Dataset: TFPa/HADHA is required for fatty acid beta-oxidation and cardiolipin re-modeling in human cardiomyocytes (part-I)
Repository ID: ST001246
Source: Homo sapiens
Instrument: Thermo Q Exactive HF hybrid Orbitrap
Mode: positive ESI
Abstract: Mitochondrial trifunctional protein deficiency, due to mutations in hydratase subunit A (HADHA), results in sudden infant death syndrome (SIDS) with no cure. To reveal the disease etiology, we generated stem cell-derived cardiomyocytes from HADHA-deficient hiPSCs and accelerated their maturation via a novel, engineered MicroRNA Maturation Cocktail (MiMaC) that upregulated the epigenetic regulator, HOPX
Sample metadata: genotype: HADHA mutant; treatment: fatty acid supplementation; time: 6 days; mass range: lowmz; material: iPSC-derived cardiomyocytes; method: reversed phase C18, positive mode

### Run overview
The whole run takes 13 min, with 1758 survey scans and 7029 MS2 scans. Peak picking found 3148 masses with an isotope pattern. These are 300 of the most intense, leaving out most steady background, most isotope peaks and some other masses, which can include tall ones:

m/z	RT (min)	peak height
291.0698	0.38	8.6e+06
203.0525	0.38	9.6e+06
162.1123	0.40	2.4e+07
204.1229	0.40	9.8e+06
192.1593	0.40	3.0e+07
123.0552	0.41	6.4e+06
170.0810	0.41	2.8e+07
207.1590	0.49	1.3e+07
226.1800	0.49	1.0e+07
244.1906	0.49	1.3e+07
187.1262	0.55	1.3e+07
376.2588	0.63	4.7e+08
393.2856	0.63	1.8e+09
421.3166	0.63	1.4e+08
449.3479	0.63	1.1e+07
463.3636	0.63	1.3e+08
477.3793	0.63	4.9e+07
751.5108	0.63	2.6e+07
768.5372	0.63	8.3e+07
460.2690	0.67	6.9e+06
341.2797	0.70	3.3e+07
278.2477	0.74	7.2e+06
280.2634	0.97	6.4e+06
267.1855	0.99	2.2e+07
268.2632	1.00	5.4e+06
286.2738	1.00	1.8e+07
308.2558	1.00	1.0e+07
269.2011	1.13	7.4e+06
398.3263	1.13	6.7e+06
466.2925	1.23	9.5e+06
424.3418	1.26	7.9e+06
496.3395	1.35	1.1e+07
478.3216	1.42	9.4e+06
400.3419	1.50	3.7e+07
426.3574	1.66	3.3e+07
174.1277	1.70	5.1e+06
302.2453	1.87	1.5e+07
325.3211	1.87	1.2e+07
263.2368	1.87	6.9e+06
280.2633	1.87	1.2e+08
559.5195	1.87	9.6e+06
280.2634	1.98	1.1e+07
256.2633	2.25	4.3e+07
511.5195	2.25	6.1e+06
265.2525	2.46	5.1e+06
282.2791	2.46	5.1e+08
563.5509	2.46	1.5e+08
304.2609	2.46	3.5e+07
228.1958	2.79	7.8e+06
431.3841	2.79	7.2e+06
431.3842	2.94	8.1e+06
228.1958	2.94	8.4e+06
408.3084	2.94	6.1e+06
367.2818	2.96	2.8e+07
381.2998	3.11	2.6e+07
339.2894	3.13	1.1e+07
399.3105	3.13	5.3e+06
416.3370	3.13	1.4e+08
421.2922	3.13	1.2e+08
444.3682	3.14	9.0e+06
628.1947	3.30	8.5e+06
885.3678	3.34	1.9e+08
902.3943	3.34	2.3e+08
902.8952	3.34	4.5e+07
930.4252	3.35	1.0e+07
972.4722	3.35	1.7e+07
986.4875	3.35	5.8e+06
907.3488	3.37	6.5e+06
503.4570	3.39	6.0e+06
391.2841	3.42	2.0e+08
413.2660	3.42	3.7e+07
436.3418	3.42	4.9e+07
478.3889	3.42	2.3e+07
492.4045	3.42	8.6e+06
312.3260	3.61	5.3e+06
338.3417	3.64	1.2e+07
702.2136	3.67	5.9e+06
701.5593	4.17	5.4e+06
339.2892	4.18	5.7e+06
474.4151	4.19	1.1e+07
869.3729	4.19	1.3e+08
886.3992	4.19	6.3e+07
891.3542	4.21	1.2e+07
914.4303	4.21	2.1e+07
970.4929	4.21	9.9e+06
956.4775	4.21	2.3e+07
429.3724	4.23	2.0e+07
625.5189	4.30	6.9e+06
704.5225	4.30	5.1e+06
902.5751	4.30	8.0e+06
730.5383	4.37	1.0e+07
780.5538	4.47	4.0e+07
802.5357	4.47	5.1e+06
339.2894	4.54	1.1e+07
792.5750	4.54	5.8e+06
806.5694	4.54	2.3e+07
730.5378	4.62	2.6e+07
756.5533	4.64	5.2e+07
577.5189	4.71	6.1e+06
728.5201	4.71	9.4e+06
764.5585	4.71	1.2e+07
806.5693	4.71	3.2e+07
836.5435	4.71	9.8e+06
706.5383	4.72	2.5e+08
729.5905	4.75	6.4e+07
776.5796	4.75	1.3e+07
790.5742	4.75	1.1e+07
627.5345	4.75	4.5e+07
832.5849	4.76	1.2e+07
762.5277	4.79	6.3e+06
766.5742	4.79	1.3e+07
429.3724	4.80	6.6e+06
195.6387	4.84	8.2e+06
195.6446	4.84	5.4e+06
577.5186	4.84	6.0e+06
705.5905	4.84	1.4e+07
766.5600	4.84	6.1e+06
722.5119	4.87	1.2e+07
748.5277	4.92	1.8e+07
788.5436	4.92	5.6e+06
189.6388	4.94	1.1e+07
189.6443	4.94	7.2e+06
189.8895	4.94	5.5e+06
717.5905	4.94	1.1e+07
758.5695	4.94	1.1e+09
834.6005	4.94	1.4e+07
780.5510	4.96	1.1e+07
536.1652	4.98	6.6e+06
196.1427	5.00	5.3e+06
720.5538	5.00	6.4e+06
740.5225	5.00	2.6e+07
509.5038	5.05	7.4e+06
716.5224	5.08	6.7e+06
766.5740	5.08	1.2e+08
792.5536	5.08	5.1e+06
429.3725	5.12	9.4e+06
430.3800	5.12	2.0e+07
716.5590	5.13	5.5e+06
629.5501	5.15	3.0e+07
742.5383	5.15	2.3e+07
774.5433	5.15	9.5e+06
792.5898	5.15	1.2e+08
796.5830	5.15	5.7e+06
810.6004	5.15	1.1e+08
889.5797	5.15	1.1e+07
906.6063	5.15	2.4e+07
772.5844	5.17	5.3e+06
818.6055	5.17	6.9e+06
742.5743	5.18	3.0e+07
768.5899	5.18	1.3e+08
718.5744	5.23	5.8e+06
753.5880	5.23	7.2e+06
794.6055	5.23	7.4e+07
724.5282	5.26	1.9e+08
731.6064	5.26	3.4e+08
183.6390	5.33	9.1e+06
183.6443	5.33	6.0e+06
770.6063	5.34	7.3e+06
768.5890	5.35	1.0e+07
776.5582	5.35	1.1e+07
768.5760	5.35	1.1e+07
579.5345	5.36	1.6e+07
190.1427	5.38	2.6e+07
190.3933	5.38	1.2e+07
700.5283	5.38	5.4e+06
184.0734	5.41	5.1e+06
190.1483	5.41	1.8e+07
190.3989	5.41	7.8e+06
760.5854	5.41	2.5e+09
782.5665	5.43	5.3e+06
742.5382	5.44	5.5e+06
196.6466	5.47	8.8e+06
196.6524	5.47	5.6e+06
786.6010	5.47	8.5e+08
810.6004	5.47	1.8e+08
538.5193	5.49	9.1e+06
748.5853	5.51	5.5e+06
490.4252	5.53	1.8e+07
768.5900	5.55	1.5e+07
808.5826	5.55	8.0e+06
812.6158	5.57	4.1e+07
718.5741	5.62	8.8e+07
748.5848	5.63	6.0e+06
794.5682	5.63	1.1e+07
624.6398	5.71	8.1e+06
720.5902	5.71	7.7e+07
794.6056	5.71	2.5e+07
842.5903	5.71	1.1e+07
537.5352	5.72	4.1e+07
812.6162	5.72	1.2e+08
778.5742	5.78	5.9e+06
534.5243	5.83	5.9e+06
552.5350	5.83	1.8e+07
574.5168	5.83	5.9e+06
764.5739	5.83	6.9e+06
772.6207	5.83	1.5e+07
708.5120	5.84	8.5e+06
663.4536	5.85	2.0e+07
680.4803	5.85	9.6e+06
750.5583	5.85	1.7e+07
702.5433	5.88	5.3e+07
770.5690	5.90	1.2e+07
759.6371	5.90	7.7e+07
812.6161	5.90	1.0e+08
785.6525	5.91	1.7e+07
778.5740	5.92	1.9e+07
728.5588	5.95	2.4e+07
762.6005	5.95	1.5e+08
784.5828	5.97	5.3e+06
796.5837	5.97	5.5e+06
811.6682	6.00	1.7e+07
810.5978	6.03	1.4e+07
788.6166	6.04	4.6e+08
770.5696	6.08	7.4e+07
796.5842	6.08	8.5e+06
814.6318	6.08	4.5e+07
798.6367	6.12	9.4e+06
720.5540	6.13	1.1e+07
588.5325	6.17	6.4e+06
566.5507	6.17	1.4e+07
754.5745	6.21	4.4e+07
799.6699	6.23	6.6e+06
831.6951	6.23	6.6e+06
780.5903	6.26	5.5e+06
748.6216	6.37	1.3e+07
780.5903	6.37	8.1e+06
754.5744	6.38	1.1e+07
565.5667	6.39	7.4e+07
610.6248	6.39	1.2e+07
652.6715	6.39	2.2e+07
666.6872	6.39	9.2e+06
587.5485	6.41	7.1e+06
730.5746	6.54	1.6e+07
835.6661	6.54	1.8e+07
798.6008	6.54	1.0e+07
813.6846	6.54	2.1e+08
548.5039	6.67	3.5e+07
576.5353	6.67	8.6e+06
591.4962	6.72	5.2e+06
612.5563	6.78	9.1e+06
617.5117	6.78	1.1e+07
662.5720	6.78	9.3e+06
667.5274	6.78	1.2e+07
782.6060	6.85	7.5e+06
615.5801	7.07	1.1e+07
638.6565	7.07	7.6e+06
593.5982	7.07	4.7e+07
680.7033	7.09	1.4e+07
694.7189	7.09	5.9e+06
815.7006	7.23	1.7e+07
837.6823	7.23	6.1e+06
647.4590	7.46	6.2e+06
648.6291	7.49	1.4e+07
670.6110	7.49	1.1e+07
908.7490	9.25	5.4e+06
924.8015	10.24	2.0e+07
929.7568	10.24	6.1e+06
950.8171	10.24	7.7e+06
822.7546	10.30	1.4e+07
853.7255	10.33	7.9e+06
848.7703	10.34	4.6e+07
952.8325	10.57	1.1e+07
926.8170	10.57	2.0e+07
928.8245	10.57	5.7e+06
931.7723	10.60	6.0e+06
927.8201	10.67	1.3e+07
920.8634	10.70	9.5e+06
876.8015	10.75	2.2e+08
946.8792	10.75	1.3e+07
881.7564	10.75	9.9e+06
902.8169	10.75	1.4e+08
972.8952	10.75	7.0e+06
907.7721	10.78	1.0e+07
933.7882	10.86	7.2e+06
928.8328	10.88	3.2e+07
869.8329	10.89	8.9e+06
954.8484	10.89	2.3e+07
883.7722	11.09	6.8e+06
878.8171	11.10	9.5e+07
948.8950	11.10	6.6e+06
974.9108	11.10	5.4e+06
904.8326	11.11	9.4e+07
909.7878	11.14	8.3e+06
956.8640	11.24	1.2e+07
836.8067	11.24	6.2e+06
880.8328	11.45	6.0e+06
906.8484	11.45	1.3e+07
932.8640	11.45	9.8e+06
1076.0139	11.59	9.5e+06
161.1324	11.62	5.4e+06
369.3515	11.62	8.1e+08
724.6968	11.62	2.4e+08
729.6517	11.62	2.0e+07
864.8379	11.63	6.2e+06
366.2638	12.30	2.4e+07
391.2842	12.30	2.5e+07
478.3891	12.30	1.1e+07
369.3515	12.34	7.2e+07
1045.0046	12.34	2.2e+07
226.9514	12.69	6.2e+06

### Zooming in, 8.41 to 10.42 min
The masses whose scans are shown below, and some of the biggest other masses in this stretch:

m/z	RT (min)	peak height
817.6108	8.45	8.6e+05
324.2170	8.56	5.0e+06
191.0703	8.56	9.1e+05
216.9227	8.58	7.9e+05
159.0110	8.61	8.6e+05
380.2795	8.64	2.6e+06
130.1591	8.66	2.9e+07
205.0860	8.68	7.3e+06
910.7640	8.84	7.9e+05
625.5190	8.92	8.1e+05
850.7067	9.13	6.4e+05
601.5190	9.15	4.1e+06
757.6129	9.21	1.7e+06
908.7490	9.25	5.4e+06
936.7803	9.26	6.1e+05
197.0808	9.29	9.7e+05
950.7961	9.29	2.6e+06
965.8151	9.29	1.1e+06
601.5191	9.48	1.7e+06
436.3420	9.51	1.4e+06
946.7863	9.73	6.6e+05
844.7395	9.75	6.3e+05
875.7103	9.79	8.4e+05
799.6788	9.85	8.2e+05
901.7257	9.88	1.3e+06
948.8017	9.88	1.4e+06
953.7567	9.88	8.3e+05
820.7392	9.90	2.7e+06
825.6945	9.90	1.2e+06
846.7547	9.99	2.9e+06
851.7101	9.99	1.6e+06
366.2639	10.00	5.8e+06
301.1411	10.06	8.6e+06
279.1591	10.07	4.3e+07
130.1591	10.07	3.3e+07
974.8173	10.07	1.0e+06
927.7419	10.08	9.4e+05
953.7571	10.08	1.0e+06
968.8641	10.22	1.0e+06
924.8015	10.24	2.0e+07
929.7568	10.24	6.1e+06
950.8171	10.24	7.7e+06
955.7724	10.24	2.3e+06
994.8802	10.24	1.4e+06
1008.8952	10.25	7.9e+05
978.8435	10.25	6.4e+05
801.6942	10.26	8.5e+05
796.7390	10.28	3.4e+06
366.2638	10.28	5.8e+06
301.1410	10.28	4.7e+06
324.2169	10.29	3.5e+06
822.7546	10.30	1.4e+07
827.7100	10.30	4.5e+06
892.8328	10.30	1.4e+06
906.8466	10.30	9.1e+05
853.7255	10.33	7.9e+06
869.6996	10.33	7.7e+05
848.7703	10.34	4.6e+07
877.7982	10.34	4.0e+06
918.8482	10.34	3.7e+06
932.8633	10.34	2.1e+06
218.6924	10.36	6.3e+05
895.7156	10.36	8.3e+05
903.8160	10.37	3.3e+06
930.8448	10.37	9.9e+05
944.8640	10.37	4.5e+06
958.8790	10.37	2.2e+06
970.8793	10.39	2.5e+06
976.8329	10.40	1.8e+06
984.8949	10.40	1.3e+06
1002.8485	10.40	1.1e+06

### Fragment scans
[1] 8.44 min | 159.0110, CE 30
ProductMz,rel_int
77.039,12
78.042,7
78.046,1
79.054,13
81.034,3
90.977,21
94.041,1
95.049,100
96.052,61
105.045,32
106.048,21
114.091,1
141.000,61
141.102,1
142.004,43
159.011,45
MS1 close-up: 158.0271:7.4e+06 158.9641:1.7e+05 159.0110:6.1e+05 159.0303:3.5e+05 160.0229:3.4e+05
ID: Fragments: 141.000 C6H5O2S+, 95.049 C6H7O+, 79.054 C6H7+. [M+H]+ of C6H6O3S: Benzenesulfonic acid, O=S(=O)(O)c1ccccc1. (p = 0.96).
Possible structures for C6H6O3S [M+H]+ (probability):
- Benzenesulfonic acid, O=S(=O)(O)c1ccccc1: 96%
- not listed: 4%

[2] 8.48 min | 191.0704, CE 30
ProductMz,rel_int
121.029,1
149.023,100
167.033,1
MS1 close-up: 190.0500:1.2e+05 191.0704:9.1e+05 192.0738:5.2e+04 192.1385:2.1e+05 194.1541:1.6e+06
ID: Composition C11H11O3+; not identified further. (p = 0.99).
Possible structures for C11H12O4 [M+H-H2O]+ (probability):
- 2-propoxycarbonylbenzoic acid, CCCOC(=O)c1ccccc1C(=O)O: 40%
- not listed: 60%

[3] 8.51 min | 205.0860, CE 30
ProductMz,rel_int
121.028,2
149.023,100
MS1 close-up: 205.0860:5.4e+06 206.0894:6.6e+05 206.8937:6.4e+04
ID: Composition C12H13O3+; not identified further. Possibly formed in the source. (p = 0.97)

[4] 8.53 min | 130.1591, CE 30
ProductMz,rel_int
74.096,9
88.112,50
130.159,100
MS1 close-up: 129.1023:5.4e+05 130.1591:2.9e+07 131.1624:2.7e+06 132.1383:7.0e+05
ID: Losses from the precursor: C3H6 to 88.112, C4H8 to 74.096. Composition C8H20N+; not identified further. (p = 1.00)

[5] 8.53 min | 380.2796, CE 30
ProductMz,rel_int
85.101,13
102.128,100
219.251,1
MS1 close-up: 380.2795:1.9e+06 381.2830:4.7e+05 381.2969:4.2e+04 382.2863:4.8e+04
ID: Composition C22H38NO4+; not identified further. (p = 0.93)

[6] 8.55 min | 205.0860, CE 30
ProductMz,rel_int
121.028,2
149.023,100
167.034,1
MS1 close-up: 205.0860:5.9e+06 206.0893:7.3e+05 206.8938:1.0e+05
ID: Composition C12H13O3+; not identified further. (p = 0.98)

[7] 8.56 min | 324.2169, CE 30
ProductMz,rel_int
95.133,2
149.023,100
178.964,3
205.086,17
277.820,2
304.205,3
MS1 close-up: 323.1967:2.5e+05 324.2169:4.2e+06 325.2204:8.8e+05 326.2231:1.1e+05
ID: Composition C18H30NO4+; not identified further. (p = 0.97)

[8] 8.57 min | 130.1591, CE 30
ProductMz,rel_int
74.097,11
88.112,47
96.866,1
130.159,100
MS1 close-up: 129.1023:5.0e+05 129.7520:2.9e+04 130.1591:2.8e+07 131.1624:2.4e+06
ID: Peaks explained: 88.112 C5H14N+, 74.097 C4H12N+. Composition C8H20N+; not identified further. (p = 1.00)

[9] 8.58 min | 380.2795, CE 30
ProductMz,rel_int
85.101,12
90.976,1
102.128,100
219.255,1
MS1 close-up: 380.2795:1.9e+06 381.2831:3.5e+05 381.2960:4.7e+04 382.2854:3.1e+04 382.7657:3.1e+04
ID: Fragments: 102.128 C6H16N+, 85.101 C6H13+. Composition C22H38NO4+; not identified further. (p = 0.94)

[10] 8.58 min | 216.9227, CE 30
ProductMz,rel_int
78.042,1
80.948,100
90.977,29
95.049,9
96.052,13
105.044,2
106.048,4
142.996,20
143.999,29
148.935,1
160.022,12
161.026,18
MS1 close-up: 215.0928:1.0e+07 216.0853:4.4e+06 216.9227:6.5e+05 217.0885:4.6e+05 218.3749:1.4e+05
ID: Reads as salt cluster ion (C2O2ClF3Na3+). (p = 0.97)

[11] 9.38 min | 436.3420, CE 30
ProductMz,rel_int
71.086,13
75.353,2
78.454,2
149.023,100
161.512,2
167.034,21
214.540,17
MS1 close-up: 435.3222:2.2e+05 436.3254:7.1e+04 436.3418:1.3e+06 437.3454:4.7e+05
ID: Likely formula C26H42O4 ([M+NH4]+, ion C26H46NO4+). (p = 0.93). Likely class: Benzene and substituted derivatives.
Possible structures for C26H42O4 [M+NH4]+ (probability):
- Dinonyl phthalate, CCCCCCCCCOC(=O)c1ccccc1C(=O)OCCCCCCCCC: 11%
- Octyl decyl phthalate, CCCCCCCCCCOC(=O)c1ccccc1C(=O)OCCCCCCCC: 5%
- 1-O-heptyl 2-O-undecyl benzene-1,2-dicarboxylate, CCCCCCCCCCCOC(=O)c1ccccc1C(=O)OCCCCCCC: 4%
- bis(2-ethylheptyl) benzene-1,2-dicarboxylate, CCCCCC(CC)COC(=O)c1ccccc1C(=O)OCC(CC)CCCCC: 3%
- not listed: 77%

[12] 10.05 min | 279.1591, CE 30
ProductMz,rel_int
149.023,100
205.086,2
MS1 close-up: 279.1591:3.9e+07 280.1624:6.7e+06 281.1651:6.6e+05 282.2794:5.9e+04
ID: [M+H]+ of C16H22O4; a weak lead is Dibutyl phthalate, CCCCOC(=O)c1ccccc1C(=O)OCCCC or something close to it. (p = 0.59).
Possible structures for C16H22O4 [M+H]+ (probability):
- Dibutyl phthalate, CCCCOC(=O)c1ccccc1C(=O)OCCCC: 44%
- Diisobutyl phthalate, CC(C)COC(=O)c1ccccc1C(=O)OCC(C)C: 6%
- Octyl hydrogen phthalate, CCCCCCCCOC(=O)c1ccccc1C(=O)O: 5%
- not listed: 45%

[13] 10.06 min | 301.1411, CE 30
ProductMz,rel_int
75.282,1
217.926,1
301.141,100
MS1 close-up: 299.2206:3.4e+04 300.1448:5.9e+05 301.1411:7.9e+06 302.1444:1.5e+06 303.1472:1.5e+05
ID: Composition C16H22NaO4+; not identified further. Another ion of the same compound would help confirm this.

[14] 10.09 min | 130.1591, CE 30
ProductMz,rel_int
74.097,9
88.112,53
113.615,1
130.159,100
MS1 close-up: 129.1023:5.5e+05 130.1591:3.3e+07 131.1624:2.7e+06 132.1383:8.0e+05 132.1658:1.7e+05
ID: Losses from the precursor: C3H6 to 88.112, C4H8 to 74.097. Composition C8H20N+; not identified further. (p = 1.00) Likely class: Organonitrogen compounds.

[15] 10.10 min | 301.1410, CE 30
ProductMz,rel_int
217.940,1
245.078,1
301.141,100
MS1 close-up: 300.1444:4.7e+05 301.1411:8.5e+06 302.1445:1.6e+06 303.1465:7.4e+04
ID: Losses from the precursor: C4H8 to 245.078. [M+Na]+ of C16H22O4; a weak lead is Dibutyl phthalate, CCCCOC(=O)c1ccccc1C(=O)OCCCC or something close to it. Another ion of the same compound would help confirm this. (p = 0.54)

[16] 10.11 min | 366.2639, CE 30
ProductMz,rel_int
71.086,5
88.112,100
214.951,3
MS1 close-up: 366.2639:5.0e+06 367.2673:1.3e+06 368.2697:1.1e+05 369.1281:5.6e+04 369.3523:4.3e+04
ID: Composition C21H36NO4+; not identified further. (p = 0.91)

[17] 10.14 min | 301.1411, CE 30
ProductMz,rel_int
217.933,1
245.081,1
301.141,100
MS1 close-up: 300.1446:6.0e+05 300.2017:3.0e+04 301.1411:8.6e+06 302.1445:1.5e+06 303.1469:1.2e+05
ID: Composition C16H22NaO4+; not identified further. Another ion of the same compound would help confirm this.

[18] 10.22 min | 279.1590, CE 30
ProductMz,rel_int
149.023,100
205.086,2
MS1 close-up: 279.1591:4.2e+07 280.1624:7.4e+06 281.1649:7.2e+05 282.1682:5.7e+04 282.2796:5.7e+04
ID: [M+H]+ of C16H22O4; a weak lead is Dibutyl phthalate, CCCCOC(=O)c1ccccc1C(=O)OCCCC or something close to it. (p = 0.57).
Possible structures for C16H22O4 [M+H]+ (probability):
- Dibutyl phthalate, CCCCOC(=O)c1ccccc1C(=O)OCCCC: 44%
- Diisobutyl phthalate, CC(C)COC(=O)c1ccccc1C(=O)OCC(C)C: 5%
- Octyl hydrogen phthalate, CCCCCCCCOC(=O)c1ccccc1C(=O)O: 4%
- not listed: 47%

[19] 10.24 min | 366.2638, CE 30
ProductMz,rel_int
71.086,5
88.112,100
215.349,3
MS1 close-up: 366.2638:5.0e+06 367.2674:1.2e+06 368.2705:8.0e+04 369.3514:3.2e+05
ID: Peaks explained: 88.112 C5H14N+, 71.086 C5H11+. Ion formula probably C21H36NO4+. (p = 0.74)

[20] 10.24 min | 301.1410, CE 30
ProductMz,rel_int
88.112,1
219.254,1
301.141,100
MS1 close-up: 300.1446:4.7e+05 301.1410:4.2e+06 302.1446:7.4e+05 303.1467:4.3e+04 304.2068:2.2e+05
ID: Composition C16H22NaO4+; not identified further. Another ion of the same compound would help confirm this.

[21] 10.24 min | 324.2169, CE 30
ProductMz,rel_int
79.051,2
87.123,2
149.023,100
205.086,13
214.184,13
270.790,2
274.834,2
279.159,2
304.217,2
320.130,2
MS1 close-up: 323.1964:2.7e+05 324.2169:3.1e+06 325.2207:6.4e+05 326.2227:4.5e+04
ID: Composition C18H30NO4+; not identified further. A better scan would help confirm this. (p = 0.94)

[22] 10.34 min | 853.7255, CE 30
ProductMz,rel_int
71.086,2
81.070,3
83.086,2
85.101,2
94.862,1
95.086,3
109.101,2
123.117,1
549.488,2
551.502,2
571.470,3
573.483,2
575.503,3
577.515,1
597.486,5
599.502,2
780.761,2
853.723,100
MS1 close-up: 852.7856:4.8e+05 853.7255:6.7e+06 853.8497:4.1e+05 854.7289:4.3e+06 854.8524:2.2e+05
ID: Likely formula C53H98O6 ([M+Na]+, ion C53H98NaO6+). (p = 0.87)

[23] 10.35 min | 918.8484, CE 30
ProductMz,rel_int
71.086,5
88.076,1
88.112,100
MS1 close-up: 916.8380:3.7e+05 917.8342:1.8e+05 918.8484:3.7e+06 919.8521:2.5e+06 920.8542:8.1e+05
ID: Ion formula probably C58H112NO6+. (p = 0.90)

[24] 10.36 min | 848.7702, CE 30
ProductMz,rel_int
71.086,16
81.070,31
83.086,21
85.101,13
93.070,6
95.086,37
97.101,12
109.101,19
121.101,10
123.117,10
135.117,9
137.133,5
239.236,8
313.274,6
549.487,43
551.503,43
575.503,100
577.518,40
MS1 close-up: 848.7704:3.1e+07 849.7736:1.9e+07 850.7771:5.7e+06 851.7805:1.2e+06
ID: Appears at about the same time as scan 22, and the two masses fit one molecule, C53H98O6, as [M+Na]+ there and [M+NH4]+ here. Lipid: TG 50:2 (C53H98O6, [M+NH4]+).

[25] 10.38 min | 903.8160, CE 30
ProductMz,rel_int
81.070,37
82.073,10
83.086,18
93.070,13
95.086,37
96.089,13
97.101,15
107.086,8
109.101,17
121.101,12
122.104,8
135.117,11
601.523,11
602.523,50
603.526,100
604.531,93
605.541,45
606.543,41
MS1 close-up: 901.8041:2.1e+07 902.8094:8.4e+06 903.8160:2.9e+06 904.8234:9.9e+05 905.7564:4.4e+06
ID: Small ions: 109.101 C8H13+, 97.101 C7H13+, 95.086 C7H11+, 83.086 C6H11+, 81.070 C6H9+. Formula: undetermined. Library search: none.

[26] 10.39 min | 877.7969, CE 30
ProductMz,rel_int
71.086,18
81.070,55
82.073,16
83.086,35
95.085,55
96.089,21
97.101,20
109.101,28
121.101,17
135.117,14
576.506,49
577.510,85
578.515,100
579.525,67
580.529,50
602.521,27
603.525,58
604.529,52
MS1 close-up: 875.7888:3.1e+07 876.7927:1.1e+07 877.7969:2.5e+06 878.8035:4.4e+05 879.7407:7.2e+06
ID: Small ions: 109.101 C8H13+, 97.101 C7H13+, 95.085 C7H11+, 83.086 C6H11+, 81.070 C6H9+. Formula: undetermined. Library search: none. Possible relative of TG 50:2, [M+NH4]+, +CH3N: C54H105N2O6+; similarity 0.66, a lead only.

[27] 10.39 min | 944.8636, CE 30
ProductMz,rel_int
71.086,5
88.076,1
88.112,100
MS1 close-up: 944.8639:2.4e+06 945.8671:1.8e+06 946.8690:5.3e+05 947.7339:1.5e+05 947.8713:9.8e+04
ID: Ion formula probably C60H114NO6+. (p = 0.80)

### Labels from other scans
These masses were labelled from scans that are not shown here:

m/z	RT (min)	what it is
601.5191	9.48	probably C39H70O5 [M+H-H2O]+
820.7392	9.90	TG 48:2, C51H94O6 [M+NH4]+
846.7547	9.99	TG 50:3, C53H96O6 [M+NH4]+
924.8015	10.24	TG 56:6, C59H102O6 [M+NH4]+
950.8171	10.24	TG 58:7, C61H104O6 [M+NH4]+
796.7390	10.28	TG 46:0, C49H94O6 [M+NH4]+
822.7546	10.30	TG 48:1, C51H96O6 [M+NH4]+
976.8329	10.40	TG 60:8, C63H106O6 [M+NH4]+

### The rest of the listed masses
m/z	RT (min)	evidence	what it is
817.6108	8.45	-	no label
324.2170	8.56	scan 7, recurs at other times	C18H30NO4+ (perhaps background, or a peak's tail)
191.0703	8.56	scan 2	C11H11O3+
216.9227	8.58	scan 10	probably a salt cluster ion
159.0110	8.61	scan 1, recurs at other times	Benzenesulfonic acid, C6H6O3S [M+H]+, usually a lab contaminant (perhaps background, or a peak's tail)
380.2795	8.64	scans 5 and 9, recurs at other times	C22H38NO4+ (perhaps background, or a peak's tail)
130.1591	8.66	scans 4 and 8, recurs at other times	C8H20N+ (perhaps background, or a peak's tail)
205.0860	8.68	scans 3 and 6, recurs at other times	C12H13O3+ (perhaps background, or a peak's tail)
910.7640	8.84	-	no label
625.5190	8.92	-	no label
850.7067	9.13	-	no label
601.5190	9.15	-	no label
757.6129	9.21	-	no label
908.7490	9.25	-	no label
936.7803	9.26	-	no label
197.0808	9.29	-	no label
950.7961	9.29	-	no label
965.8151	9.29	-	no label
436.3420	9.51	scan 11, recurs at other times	probably C26H42O4 [M+NH4]+ (perhaps background, or a peak's tail)
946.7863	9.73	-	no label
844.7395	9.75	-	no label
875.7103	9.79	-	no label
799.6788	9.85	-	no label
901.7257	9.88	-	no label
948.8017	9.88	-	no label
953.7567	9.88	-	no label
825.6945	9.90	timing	probably [M+Na]+ of the molecule that gives 820.7392 (TG 48:2)
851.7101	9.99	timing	probably [M+Na]+ of the molecule that gives 846.7547 (TG 50:3)
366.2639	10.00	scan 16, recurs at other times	C21H36NO4+ (perhaps background, or a peak's tail)
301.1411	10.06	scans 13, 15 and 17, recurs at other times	tentatively Dibutyl phthalate or an isomer, C16H22O4 [M+Na]+, usually a lab contaminant (perhaps background, or a peak's tail)
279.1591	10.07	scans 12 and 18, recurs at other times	tentatively Dibutyl phthalate or an isomer, C16H22O4 [M+H]+, usually a lab contaminant (perhaps background, or a peak's tail)
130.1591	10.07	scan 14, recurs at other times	C8H20N+ (perhaps background, or a peak's tail)
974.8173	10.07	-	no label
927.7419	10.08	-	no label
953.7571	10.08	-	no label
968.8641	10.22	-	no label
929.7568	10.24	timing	probably [M+Na]+ of the molecule that gives 924.8015 (TG 56:6)
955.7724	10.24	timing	probably [M+Na]+ of the molecule that gives 950.8171 (TG 58:7)
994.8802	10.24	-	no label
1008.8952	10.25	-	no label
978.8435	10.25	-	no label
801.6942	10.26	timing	probably [M+Na]+ of the molecule that gives 796.7390 (TG 46:0)
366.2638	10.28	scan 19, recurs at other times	tentatively C21H36NO4+ (perhaps background, or a peak's tail)
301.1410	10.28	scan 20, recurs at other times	probably C16H22NaO4+ (perhaps background, or a peak's tail)
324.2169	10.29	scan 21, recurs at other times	probably C18H30NO4+ (perhaps background, or a peak's tail)
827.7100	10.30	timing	probably [M+Na]+ of the molecule that gives 822.7546 (TG 48:1)
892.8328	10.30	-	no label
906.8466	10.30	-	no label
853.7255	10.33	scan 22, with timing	probably [M+Na]+ of the molecule that gives 848.7703 (TG 50:2)
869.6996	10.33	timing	probably [M+K]+ of the molecule that gives 848.7703 (TG 50:2)
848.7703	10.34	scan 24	TG 50:2, C53H98O6 [M+NH4]+
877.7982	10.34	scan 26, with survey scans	probably an isotope peak of 874.7858
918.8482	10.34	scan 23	tentatively C58H112NO6+
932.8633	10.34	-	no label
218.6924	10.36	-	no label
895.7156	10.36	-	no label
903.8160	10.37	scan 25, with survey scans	probably an isotope peak of 900.8013
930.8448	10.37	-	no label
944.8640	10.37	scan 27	tentatively C60H114NO6+
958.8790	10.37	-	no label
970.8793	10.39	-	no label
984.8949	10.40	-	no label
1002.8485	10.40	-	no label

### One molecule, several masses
- At 9.90 min, 2 masses probably come from one molecule, TG 48:2 (C51H94O6): 820.7392 [M+NH4]+ and 825.6945 [M+Na]+.
- At 9.99 min, 2 masses probably come from one molecule, TG 50:3 (C53H96O6): 846.7547 [M+NH4]+ and 851.7101 [M+Na]+.
- At 10.24 min, 2 masses probably come from one molecule, TG 56:6 (C59H102O6): 924.8015 [M+NH4]+ and 929.7568 [M+Na]+.
- At 10.24 min, 2 masses probably come from one molecule, TG 58:7 (C61H104O6): 950.8171 [M+NH4]+ and 955.7724 [M+Na]+.
- At 10.28 min, 2 masses probably come from one molecule, TG 46:0 (C49H94O6): 796.7390 [M+NH4]+ and 801.6942 [M+Na]+.
- At 10.30 min, 2 masses probably come from one molecule, TG 48:1 (C51H96O6): 822.7546 [M+NH4]+ and 827.7100 [M+Na]+.
- At 10.34 min, 3 masses probably come from one molecule, TG 50:2 (C53H98O6): 848.7703 [M+NH4]+, 853.7255 [M+Na]+ and 869.6996 [M+K]+.